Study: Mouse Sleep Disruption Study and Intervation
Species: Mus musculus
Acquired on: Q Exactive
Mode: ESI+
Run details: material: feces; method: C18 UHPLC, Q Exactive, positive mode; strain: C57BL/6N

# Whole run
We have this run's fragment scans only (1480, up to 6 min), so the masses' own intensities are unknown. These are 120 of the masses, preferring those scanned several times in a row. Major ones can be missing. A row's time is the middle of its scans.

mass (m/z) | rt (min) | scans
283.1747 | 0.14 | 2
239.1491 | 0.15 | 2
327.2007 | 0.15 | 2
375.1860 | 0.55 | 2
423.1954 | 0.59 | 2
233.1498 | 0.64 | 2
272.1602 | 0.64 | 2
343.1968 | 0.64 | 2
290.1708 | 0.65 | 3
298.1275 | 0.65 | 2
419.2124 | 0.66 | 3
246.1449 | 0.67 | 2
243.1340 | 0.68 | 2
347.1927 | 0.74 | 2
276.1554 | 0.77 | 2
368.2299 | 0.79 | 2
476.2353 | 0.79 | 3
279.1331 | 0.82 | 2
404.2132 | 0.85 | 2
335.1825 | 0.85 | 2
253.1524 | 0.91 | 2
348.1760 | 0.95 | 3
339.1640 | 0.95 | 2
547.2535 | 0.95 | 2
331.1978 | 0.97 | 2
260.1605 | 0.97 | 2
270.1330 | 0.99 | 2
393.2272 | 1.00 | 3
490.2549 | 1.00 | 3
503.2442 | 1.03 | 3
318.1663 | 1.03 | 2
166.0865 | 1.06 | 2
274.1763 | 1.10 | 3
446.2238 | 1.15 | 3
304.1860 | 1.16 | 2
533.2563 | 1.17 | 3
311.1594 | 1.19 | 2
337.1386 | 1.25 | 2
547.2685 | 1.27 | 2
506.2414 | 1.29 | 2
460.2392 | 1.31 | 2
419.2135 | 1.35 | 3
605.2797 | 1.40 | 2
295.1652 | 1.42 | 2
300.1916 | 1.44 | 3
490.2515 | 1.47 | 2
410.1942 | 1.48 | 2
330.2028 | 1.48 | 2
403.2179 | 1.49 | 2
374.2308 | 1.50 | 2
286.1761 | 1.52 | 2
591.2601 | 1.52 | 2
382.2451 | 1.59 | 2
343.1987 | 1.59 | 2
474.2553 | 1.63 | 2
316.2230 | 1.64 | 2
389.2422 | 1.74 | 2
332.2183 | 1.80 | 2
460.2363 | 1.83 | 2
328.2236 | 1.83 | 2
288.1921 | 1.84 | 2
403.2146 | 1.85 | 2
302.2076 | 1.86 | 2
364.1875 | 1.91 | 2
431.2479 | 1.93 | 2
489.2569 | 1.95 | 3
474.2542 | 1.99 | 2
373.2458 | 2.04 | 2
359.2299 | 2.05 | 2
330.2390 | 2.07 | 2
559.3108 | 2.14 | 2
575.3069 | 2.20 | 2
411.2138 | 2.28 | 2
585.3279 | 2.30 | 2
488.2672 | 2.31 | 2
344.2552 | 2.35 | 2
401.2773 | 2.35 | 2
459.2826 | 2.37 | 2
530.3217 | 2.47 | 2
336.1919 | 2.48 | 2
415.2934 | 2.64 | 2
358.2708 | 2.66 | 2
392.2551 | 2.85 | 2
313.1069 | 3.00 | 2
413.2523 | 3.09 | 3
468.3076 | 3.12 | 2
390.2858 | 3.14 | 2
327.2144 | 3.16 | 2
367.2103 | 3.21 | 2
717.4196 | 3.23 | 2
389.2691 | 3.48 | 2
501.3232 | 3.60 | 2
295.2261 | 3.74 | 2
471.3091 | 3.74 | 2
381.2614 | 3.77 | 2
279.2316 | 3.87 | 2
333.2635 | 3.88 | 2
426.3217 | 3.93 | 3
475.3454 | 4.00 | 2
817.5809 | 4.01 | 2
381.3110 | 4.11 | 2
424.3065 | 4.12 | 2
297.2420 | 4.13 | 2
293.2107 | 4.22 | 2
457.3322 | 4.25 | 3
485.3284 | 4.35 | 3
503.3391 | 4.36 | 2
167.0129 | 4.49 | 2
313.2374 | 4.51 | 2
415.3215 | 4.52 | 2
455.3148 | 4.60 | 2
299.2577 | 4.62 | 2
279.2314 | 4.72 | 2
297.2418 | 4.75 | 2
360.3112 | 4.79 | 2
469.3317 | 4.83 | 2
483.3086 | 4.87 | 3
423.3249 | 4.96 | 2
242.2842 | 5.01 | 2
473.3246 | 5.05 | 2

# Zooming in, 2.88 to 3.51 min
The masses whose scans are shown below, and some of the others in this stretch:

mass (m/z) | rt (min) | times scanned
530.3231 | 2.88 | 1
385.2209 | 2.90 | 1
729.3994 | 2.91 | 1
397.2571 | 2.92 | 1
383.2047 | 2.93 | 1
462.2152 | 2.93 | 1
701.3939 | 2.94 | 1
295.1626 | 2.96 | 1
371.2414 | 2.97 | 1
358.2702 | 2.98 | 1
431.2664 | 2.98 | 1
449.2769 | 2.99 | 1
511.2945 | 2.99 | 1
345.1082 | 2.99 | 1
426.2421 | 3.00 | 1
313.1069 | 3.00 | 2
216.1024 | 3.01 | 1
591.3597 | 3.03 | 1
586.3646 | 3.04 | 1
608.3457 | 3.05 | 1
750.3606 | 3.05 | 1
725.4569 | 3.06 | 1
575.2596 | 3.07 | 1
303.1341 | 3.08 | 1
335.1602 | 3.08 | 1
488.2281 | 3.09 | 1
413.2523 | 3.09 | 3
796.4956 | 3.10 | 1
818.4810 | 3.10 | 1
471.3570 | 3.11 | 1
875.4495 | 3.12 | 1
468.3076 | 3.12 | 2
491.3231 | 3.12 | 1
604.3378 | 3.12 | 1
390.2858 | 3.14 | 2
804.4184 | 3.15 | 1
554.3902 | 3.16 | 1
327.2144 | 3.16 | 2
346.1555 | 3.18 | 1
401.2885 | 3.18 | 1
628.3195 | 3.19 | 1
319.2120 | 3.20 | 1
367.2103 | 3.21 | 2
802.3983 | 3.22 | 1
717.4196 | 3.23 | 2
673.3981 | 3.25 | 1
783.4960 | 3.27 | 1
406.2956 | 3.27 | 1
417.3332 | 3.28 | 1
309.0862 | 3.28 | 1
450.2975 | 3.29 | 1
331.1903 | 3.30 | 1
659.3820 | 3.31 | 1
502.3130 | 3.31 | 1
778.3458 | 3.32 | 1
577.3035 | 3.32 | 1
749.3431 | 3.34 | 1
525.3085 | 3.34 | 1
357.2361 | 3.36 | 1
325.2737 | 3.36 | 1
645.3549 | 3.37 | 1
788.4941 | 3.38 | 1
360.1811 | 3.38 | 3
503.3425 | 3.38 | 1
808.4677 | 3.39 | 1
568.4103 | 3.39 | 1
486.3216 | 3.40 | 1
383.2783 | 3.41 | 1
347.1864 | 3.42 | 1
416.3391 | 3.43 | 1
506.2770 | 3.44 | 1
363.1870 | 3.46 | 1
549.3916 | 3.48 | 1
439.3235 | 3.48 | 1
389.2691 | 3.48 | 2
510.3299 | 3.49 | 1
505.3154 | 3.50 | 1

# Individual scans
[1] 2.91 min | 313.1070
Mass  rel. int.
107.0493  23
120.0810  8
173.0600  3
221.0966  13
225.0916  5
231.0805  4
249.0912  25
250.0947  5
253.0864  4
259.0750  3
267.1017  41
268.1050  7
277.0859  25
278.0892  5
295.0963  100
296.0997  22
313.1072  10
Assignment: Ion C18H17O5+, likely [M+H]+ of C18H16O5; structure open. (p = 0.86).
Annotated peaks: 107.0493: C7H7O+; 221.0966: C16H13O+; 225.0916: C15H13O2+; 231.0805: C17H11O+; 249.0912: C17H13O2+; 267.1017: C17H15O3+; 277.0859: C18H13O3+; 295.0963: C18H15O4+; 313.1072: C18H17O5+ (precursor)

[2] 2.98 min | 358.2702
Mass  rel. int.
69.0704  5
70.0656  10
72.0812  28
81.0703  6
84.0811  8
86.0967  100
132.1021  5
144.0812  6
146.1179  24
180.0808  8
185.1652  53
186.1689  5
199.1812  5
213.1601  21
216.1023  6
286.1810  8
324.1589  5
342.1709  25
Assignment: Ion C18H36N3O4+, likely [M+H]+ of C18H35N3O4; structure open. (p = 0.94).
Annotated peaks: 69.0704: C5H9+; 70.0656: C4H8N+; 72.0812: C4H10N+; 81.0703: C6H9+; 84.0811: C5H10N+; 86.0967: C5H12N+; 132.1021: C6H14NO2+; 144.0812: C10H10N+; 146.1179: C7H16NO2+; 180.0808: C13H10N+; 185.1652: C10H21N2O+; 199.1812: C11H23N2O+; 213.1601: C11H21N2O2+

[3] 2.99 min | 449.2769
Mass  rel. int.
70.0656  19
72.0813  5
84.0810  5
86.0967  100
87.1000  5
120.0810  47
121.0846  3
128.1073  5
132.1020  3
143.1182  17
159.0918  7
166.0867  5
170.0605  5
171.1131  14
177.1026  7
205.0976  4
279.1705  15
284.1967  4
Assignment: Ion C23H37N4O5+, likely [M+H]+ of C23H36N4O5; structure open. (p = 0.96). Likely class: Polypeptides.
Annotated peaks: 70.0656: C4H8N+; 72.0813: C4H10N+; 84.0810: C5H10N+; 86.0967: C5H12N+; 128.1073: C7H14NO+; 143.1182: C7H15N2O+; 159.0918: C10H11N2+; 166.0867: C9H12NO2+; 170.0605: C11H8NO+; 171.1131: C8H15N2O2+; 177.1026: C10H13N2O+; 279.1705: C15H23N2O3+

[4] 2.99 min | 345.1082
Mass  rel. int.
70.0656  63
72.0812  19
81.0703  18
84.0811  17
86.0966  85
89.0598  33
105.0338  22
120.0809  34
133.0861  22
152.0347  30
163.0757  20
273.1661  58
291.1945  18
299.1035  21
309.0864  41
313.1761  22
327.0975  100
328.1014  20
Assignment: Ion C17H17N2O6+, likely [M+H]+ of C17H16N2O6; structure open. (p = 0.93).
Annotated peaks: 70.0656: C4H8N+; 72.0812: C4H10N+; 81.0703: C6H9+; 84.0811: C5H10N+; 89.0598: C4H9O2+; 105.0338: C7H5O+; 152.0347: C7H6NO3+; 163.0757: C10H11O2+; 299.1035: C16H15N2O4+; 309.0864: C17H13N2O4+; 327.0975: C17H15N2O5+

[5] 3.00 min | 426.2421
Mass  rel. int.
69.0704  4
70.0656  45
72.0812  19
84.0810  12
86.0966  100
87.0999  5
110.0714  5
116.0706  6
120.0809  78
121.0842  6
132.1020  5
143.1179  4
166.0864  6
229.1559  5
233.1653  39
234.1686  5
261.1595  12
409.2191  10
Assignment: Ion C24H32N3O4+, likely [M+H]+ of C24H31N3O4; structure open. (p = 0.99). Likely class: Polypeptides.
Annotated peaks: 69.0704: C5H9+; 70.0656: C4H8N+; 72.0812: C4H10N+; 84.0810: C5H10N+; 86.0966: C5H12N+; 110.0714: C5H8N3+; 116.0706: C5H10NO2+; 132.1020: C6H14NO2+; 143.1179: C7H15N2O+; 166.0864: C9H12NO2+; 229.1559: C11H21N2O3+; 233.1653: C14H21N2O+; 261.1595: C15H21N2O2+
Structure candidates for C24H31N3O4 [M+H]+, most likely first: Ile-Phe-Phe, CCC(C)C(N)C(=O)NC(Cc1ccccc1)C(=O)NC(Cc1ccccc1)C(=O)O: 44%; Leu-Phe-Phe, CC(C)CC(N)C(=O)NC(Cc1ccccc1)C(=O)NC(Cc1ccccc1)C(=O)O: 9%; something else: 47%

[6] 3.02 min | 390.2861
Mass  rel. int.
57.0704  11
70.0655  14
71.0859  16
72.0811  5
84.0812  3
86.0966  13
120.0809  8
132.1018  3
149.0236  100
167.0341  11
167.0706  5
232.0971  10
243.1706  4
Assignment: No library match. No confident formula. By mass alone: 86.0966 C5H12N+, 72.0811 C4H10N+, 71.0859 C5H11+, 70.0655 C4H8N+, 57.0704 C4H9+.

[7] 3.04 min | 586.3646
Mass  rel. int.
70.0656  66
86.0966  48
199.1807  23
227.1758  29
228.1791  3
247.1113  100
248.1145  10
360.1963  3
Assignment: Ion C28H52N5O6S+, likely [M+H]+ of C28H51N5O6S; structure open. (p = 0.99). Likely class: Polypeptides.
Annotated peaks: 70.0656: C4H8N+; 86.0966: C5H12N+; 199.1807: C11H23N2O+; 227.1758: C12H23N2O2+

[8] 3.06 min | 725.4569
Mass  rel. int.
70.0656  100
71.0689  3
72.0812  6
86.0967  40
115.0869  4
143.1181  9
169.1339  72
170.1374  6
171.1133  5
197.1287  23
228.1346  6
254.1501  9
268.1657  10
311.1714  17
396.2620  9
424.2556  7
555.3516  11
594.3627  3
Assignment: Ion C34H61N8O9+, likely [M+H]+ of C34H60N8O9; structure open. (p = 0.97).
Annotated peaks: 70.0656: C4H8N+; 72.0812: C4H10N+; 86.0967: C5H12N+; 115.0869: C5H11N2O+; 143.1181: C7H15N2O+; 169.1339: C9H17N2O+; 171.1133: C8H15N2O2+; 197.1287: C10H17N2O2+; 228.1346: C10H18N3O3+; 254.1501: C12H20N3O3+; 268.1657: C13H22N3O3+

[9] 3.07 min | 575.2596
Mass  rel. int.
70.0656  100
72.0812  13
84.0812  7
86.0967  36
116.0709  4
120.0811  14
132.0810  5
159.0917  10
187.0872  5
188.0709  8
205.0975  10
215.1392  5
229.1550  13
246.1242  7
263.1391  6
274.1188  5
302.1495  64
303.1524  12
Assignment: Ion formula C30H35N6O6+; adduct and structure open. (p = 0.98). Likely class: Polypeptides.
Annotated peaks: 70.0656: C4H8N+; 72.0812: C4H10N+; 84.0812: C5H10N+; 86.0967: C5H12N+; 116.0709: C5H10NO2+; 132.0810: C9H10N+; 159.0917: C10H11N2+; 187.0872: C11H11N2O+; 188.0709: C11H10NO2+; 205.0975: C11H13N2O2+; 215.1392: C10H19N2O3+; 229.1550: C11H21N2O3+; 246.1242: C13H16N3O2+; 263.1391: C14H19N2O3+; 274.1188: C14H16N3O3+; 302.1495: C16H20N3O3+

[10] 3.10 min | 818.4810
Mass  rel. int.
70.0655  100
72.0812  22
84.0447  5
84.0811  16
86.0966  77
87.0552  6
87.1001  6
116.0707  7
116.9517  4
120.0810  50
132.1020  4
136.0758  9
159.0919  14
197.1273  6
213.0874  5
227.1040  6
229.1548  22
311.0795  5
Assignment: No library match. No confident formula. By mass alone: 116.0707 C5H10NO2+, 87.0552 C3H7N2O+, 86.0966 C5H12N+, 84.0811 C5H10N+, 84.0447 C4H6NO+, 72.0812 C4H10N+, 70.0655 C4H8N+.

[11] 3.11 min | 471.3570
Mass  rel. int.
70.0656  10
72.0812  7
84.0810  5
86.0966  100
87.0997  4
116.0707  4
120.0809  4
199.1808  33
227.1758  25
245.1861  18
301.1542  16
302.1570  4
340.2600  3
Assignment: Ion C24H47N4O5+, likely [M+H]+ of C24H46N4O5; structure open. (p = 0.81).
Annotated peaks: 70.0656: C4H8N+; 72.0812: C4H10N+; 84.0810: C5H10N+; 86.0966: C5H12N+; 199.1808: C11H23N2O+; 227.1758: C12H23N2O2+; 245.1861: C12H25N2O3+

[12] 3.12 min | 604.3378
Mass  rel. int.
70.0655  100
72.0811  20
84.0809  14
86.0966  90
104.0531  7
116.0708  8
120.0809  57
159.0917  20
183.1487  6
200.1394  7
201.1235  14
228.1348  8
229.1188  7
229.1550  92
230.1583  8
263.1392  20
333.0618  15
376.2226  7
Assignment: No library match. No confident formula. By mass alone: 159.0917 C10H11N2+, 116.0708 C5H10NO2+, 86.0966 C5H12N+, 84.0809 C5H10N+, 72.0811 C4H10N+, 70.0655 C4H8N+.

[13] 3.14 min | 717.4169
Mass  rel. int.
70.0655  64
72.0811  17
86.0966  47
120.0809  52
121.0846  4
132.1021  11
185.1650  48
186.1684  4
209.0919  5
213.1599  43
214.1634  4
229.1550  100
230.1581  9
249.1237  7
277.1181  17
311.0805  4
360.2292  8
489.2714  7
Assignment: Ion C36H57N6O9+, likely [M+H]+ of C36H56N6O9; structure open. (p = 0.99). Likely class: Polypeptides.
Annotated peaks: 70.0655: C4H8N+; 72.0811: C4H10N+; 86.0966: C5H12N+; 132.1021: C6H14NO2+; 185.1650: C10H21N2O+; 209.0919: C10H13N2O3+; 213.1599: C11H21N2O2+; 229.1550: C11H21N2O3+; 249.1237: C13H17N2O3+; 360.2292: C20H30N3O3+; 489.2714: C25H37N4O6+

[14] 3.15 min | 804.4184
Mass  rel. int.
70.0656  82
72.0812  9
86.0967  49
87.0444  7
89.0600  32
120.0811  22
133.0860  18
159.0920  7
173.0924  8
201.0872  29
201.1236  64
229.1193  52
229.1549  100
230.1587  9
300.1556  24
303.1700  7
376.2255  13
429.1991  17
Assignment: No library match. No confident formula. By mass alone: 89.0600 C4H9O2+, 87.0444 C4H7O2+, 86.0967 C5H12N+, 72.0812 C4H10N+, 70.0656 C4H8N+.

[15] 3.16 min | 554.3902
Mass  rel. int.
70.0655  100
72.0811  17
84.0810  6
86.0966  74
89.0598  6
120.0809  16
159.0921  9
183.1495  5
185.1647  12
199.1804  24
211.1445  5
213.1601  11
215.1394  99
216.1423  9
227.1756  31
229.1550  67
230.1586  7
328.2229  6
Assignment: Ion C28H52N5O6+, likely [M+H]+ of C28H51N5O6; structure open. (p = 0.97). Likely class: Polypeptides.
Annotated peaks: 70.0655: C4H8N+; 72.0811: C4H10N+; 84.0810: C5H10N+; 86.0966: C5H12N+; 159.0921: C10H11N2+; 183.1495: C10H19N2O+; 185.1647: C10H21N2O+; 199.1804: C11H23N2O+; 211.1445: C11H19N2O2+; 213.1601: C11H21N2O2+; 215.1394: C10H19N2O3+; 227.1756: C12H23N2O2+; 229.1550: C11H21N2O3+; 328.2229: C16H30N3O4+

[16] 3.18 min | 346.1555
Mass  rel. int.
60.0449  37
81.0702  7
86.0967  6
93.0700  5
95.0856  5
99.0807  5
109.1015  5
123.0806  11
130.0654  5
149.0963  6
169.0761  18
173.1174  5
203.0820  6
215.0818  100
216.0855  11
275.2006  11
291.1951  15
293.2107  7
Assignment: Ion C21H20N3O2+, likely [M+H]+ of C21H19N3O2; structure open. (p = 0.97).
Annotated peaks: 60.0449: C2H6NO+; 81.0702: C6H9+; 86.0967: C5H12N+; 93.0700: C7H9+; 95.0856: C7H11+; 99.0807: C6H11O+; 109.1015: C8H13+; 123.0806: C8H11O+; 130.0654: C9H8N+; 149.0963: C10H13O+; 169.0761: C11H9N2+; 203.0820: C11H11N2O2+; 215.0818: C12H11N2O2+
Structure candidates for C21H19N3O2 [M+H]+, most likely first: O=C(O)C1Cc2c([nH]c3ccccc23)C(Cc2c[nH]c3ccccc23)N1: 48%; O=C(O)C1Cc2c([nH]c3ccccc23)C(Cc2cc3ccccc3[nH]2)N1: 7%; O=C1NC(Cc2c[nH]c3ccccc23)C(=O)N2Cc3ccccc3CC12: 3%; something else: 42%

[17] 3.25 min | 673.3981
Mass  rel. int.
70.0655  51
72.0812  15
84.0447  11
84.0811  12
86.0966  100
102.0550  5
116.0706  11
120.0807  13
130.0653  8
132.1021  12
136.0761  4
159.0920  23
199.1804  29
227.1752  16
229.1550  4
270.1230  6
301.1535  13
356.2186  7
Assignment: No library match. No confident formula. By mass alone: 130.0653 C9H8N+, 116.0706 C5H10NO2+, 86.0966 C5H12N+, 84.0811 C5H10N+, 84.0447 C4H6NO+, 72.0812 C4H10N+, 70.0655 C4H8N+.

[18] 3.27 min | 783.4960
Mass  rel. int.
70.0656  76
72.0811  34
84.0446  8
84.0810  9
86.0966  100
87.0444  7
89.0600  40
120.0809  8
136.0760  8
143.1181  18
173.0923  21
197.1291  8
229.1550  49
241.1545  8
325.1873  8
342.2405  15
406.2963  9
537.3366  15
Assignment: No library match. No confident formula. By mass alone: 89.0600 C4H9O2+, 87.0444 C4H7O2+, 86.0966 C5H12N+, 84.0810 C5H10N+, 84.0446 C4H6NO+, 72.0811 C4H10N+, 70.0656 C4H8N+.

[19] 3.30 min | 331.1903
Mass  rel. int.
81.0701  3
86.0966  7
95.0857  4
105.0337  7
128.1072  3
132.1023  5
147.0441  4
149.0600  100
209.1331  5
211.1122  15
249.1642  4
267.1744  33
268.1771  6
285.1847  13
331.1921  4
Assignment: Ion formula C20H27O4+; adduct and structure open. (p = 0.99).
Annotated peaks: 95.0857: C7H11+; 105.0337: C7H5O+; 147.0441: C9H7O2+; 149.0600: C9H9O2+; 209.1331: C16H17+; 211.1122: C15H15O+; 249.1642: C19H21+; 267.1744: C19H23O+; 285.1847: C19H25O2+; 331.1921: C20H27O4+ (precursor)

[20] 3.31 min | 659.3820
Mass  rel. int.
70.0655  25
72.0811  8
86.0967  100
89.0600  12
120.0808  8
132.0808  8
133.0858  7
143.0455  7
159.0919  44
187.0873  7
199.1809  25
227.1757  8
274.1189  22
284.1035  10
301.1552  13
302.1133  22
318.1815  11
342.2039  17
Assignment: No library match. No confident formula. By mass alone: 132.0808 C9H10N+, 89.0600 C4H9O2+, 86.0967 C5H12N+, 72.0811 C4H10N+, 70.0655 C4H8N+.

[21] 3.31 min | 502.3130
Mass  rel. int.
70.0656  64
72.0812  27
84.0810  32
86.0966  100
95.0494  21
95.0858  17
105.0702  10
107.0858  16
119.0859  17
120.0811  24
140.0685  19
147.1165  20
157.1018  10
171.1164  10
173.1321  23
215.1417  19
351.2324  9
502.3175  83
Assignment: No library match. Tentative formulas, best first: C22H49NO9P+, score 0.19; C29H44NO6+, score 0.09. By mass alone: 157.1018 C12H13+, 147.1165 C11H15+, 119.0859 C9H11+, 107.0858 C8H11+, 105.0702 C8H9+, 95.0858 C7H11+, 86.0966 C5H12N+, 84.0810 C5H10N+, 72.0812 C4H10N+, 70.0656 C4H8N+.

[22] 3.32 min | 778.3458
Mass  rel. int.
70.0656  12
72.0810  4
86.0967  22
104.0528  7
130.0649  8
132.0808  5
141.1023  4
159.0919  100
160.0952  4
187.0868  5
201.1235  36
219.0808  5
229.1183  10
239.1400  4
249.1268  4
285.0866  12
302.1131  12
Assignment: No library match. No confident formula. By mass alone: 130.0649 C9H8N+, 86.0967 C5H12N+, 70.0656 C4H8N+.

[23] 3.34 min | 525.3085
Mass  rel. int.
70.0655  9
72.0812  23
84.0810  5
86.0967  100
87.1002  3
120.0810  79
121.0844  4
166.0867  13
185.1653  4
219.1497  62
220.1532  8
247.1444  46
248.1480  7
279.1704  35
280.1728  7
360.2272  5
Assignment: Ion C29H41N4O5+, likely [M+H]+ of C29H40N4O5; structure open. (p = 0.98).
Annotated peaks: 70.0655: C4H8N+; 72.0812: C4H10N+; 84.0810: C5H10N+; 86.0967: C5H12N+; 166.0867: C9H12NO2+; 185.1653: C10H21N2O+; 219.1497: C13H19N2O+; 247.1444: C14H19N2O2+; 279.1704: C15H23N2O3+; 360.2272: C20H30N3O3+
Structure candidates for C29H40N4O5 [M+H]+, most likely first: CC(C)CC(NC(=O)C(NC(=O)C(N)Cc1ccccc1)C(C)C)C(=O)NC(Cc1ccccc1)C(=O)O (in silico): 18%; CCC(C)C(NC(=O)C(NC(=O)C(N)Cc1ccccc1)C(C)C)C(=O)NC(Cc1ccccc1)C(=O)O (in silico): 5%; something else: 77%

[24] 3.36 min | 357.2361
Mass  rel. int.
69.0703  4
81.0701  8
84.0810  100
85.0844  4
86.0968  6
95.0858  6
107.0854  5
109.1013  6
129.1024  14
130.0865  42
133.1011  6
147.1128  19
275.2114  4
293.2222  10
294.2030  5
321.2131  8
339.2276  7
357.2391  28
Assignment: Ion C18H33N2O5+, likely [M+H]+ of C18H32N2O5; structure open. (p = 0.95).
Annotated peaks: 69.0703: C5H9+; 81.0701: C6H9+; 84.0810: C5H10N+; 86.0968: C5H12N+; 95.0858: C7H11+; 107.0854: C8H11+; 109.1013: C8H13+; 129.1024: C6H13N2O+; 130.0865: C6H12NO2+; 133.1011: C10H13+; 147.1128: C6H15N2O2+; 275.2114: C17H27N2O+; 293.2222: C17H29N2O2+; 339.2276: C18H31N2O4+; 357.2391: C18H33N2O5+ (precursor)

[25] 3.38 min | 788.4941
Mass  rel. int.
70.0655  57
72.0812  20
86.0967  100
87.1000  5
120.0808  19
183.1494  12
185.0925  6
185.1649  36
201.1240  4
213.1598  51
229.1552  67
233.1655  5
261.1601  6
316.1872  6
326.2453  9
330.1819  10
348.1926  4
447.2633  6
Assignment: Ion C40H66N7O9+, likely [M+H]+ of C40H65N7O9; structure open. (p = 0.97). Likely class: Polypeptides.
Annotated peaks: 70.0655: C4H8N+; 72.0812: C4H10N+; 86.0967: C5H12N+; 183.1494: C10H19N2O+; 185.0925: C8H13N2O3+; 185.1649: C10H21N2O+; 201.1240: C9H17N2O3+; 213.1598: C11H21N2O2+; 229.1552: C11H21N2O3+; 233.1655: C14H21N2O+; 261.1601: C15H21N2O2+; 326.2453: C17H32N3O3+; 330.1819: C18H24N3O3+

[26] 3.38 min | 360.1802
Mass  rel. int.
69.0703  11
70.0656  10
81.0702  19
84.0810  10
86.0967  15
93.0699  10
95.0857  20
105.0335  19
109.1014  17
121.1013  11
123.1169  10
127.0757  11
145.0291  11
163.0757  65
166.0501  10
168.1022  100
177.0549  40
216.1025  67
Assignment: Ion formula C20H26NO5+; adduct and structure open. (p = 0.91).
Annotated peaks: 69.0703: C5H9+; 70.0656: C4H8N+; 81.0702: C6H9+; 84.0810: C5H10N+; 86.0967: C5H12N+; 93.0699: C7H9+; 95.0857: C7H11+; 105.0335: C7H5O+; 109.1014: C8H13+; 121.1013: C9H13+; 123.1169: C9H15+; 127.0757: C7H11O2+; 145.0291: C9H5O2+; 163.0757: C10H11O2+; 166.0501: C8H8NO3+; 168.1022: C9H14NO2+; 177.0549: C10H9O3+; 216.1025: C13H14NO2+

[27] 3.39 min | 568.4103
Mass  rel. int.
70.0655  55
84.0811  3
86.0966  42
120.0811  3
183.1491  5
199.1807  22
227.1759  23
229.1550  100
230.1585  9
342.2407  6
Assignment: Ion C29H54N5O6+, likely [M+H]+ of C29H53N5O6; structure open. (p = 0.97).
Annotated peaks: 70.0655: C4H8N+; 86.0966: C5H12N+; 183.1491: C10H19N2O+; 199.1807: C11H23N2O+; 227.1759: C12H23N2O2+; 229.1550: C11H21N2O3+

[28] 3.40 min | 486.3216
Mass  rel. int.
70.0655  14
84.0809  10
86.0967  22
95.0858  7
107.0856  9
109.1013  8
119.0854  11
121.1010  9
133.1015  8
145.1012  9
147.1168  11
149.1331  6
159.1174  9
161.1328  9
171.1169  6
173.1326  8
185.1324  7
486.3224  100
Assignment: Level 4: C29H43NO5 | [M+H]+.
Annotated peaks: 70.0655: C4H8N+; 84.0809: C5H10N+; 86.0967: C5H12N+; 95.0858: C7H11+; 107.0856: C8H11+; 109.1013: C8H13+; 119.0854: C9H11+; 121.1010: C9H13+; 133.1015: C10H13+; 145.1012: C11H13+; 147.1168: C11H15+; 149.1331: C11H17+; 159.1174: C12H15+; 161.1328: C12H17+; 171.1169: C13H15+; 173.1326: C13H17+; 185.1324: C14H17+; 486.3224: C29H44NO5+ (precursor)

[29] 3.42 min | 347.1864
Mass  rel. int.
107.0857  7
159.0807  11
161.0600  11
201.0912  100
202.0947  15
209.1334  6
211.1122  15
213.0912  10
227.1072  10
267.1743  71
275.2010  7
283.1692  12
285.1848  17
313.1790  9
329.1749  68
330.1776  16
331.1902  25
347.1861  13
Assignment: Ion formula C20H27O5+; adduct and structure open. (p = 1.00).
Annotated peaks: 107.0857: C8H11+; 159.0807: C11H11O+; 161.0600: C10H9O2+; 201.0912: C13H13O2+; 209.1334: C16H17+; 211.1122: C15H15O+; 213.0912: C14H13O2+; 227.1072: C15H15O2+; 267.1743: C19H23O+; 275.2010: C18H27O2+; 283.1692: C19H23O2+; 285.1848: C19H25O2+; 329.1749: C20H25O4+; 347.1861: C20H27O5+ (precursor)

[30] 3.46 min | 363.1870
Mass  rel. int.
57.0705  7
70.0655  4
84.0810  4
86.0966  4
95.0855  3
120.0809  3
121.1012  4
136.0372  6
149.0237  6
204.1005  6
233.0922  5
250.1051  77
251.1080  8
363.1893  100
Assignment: Ion C17H28N2NaO5+, likely [M+Na]+ of C17H28N2O5; structure open. (p = 0.96). Likely class: Carboxylic acids and derivatives.
Annotated peaks: 57.0705: C4H9+; 70.0655: C4H8N+; 84.0810: C5H10N+; 86.0966: C5H12N+; 95.0855: C7H11+; 121.1012: C9H13+; 136.0372: C5H7NNaO2+; 149.0237: C8H5O3+; 204.1005: C10H15NNaO2+; 250.1051: C11H17NNaO4+; 363.1893: C17H28N2NaO5+ (precursor)

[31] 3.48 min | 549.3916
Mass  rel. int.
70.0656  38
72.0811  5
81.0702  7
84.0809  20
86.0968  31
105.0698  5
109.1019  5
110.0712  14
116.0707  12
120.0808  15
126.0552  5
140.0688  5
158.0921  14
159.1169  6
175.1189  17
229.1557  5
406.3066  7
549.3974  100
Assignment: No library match. No confident formula. By mass alone: 159.1169 C12H15+, 116.0707 C5H10NO2+, 109.1019 C8H13+, 105.0698 C8H9+, 86.0968 C5H12N+, 84.0809 C5H10N+, 81.0702 C6H9+, 72.0811 C4H10N+, 70.0656 C4H8N+.

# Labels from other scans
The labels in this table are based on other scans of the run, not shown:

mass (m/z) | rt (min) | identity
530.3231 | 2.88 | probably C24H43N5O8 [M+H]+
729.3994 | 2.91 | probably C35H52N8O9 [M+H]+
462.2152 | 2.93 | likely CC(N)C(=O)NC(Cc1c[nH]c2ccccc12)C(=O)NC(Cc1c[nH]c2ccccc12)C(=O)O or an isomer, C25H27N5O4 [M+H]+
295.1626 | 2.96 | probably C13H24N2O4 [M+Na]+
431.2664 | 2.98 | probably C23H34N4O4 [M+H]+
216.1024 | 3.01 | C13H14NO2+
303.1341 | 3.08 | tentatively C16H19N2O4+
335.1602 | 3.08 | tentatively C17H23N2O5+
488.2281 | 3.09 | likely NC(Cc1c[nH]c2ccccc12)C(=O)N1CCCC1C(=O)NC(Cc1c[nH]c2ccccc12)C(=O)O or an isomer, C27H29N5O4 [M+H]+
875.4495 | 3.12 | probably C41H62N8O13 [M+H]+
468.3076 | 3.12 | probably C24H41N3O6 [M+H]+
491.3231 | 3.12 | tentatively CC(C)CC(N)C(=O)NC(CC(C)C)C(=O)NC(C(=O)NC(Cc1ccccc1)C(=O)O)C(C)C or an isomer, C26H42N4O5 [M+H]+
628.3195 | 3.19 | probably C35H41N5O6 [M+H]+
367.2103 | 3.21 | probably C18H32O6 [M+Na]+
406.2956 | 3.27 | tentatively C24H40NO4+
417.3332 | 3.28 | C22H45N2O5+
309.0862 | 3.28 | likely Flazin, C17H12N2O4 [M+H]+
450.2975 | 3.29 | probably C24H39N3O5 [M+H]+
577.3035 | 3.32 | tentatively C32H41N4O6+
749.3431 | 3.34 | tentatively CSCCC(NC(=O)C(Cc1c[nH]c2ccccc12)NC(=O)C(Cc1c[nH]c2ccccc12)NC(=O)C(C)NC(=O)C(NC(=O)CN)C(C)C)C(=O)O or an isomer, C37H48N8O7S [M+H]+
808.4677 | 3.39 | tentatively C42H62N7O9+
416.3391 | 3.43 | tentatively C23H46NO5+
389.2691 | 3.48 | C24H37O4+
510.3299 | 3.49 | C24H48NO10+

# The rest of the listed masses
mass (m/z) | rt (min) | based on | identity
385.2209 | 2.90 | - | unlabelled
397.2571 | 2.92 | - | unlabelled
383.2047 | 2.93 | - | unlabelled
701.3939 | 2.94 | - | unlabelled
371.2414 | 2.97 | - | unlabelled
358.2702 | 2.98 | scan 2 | probably C18H35N3O4 [M+H]+
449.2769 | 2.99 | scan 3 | probably C23H36N4O5 [M+H]+
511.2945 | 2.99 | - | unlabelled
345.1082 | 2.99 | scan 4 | probably C17H16N2O6 [M+H]+
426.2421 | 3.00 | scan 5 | probably C24H31N3O4 [M+H]+
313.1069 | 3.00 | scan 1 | probably C18H16O5 [M+H]+
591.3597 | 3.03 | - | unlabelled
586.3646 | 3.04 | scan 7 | probably C28H51N5O6S [M+H]+
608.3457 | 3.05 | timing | probably [M+Na]+ of the molecule that gives 586.3646 (C28H51N5O6S)
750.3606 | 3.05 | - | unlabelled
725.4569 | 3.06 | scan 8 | probably C34H60N8O9 [M+H]+
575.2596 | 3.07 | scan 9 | C30H35N6O6+
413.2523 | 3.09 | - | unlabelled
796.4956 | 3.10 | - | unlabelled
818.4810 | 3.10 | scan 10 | unlabelled
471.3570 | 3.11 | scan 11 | probably C24H46N4O5 [M+H]+
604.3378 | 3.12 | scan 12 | unlabelled
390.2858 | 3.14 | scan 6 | unlabelled
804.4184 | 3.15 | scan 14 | unlabelled
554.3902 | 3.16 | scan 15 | probably C28H51N5O6 [M+H]+
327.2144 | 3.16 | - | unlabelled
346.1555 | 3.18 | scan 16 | probably C21H19N3O2 [M+H]+
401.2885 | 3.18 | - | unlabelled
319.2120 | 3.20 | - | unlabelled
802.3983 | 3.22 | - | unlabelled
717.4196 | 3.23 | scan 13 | probably C36H56N6O9 [M+H]+
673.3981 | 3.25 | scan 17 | unlabelled
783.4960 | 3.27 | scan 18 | unlabelled
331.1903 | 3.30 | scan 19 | C20H27O4+
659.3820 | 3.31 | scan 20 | unlabelled
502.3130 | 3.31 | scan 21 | unlabelled
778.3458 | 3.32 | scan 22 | unlabelled
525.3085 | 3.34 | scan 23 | probably C29H40N4O5 [M+H]+
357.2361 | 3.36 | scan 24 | probably C18H32N2O5 [M+H]+
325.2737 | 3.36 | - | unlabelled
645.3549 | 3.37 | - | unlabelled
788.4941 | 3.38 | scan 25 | probably C40H65N7O9 [M+H]+
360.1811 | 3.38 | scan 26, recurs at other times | C20H26NO5+ (perhaps background, or a peak's tail)
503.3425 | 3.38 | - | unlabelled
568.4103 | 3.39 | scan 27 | probably C29H53N5O6 [M+H]+
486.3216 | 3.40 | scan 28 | probably C29H43NO5 [M+H]+
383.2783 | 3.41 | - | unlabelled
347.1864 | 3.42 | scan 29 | C20H27O5+
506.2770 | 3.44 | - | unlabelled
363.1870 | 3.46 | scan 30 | probably C17H28N2O5 [M+Na]+
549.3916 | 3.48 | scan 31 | unlabelled
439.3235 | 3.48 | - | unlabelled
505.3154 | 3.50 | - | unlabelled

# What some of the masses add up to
- At 3.04 min, 2 masses probably come from one molecule, C28H51N5O6S: 586.3646 [M+H]+ and 608.3457 [M+Na]+.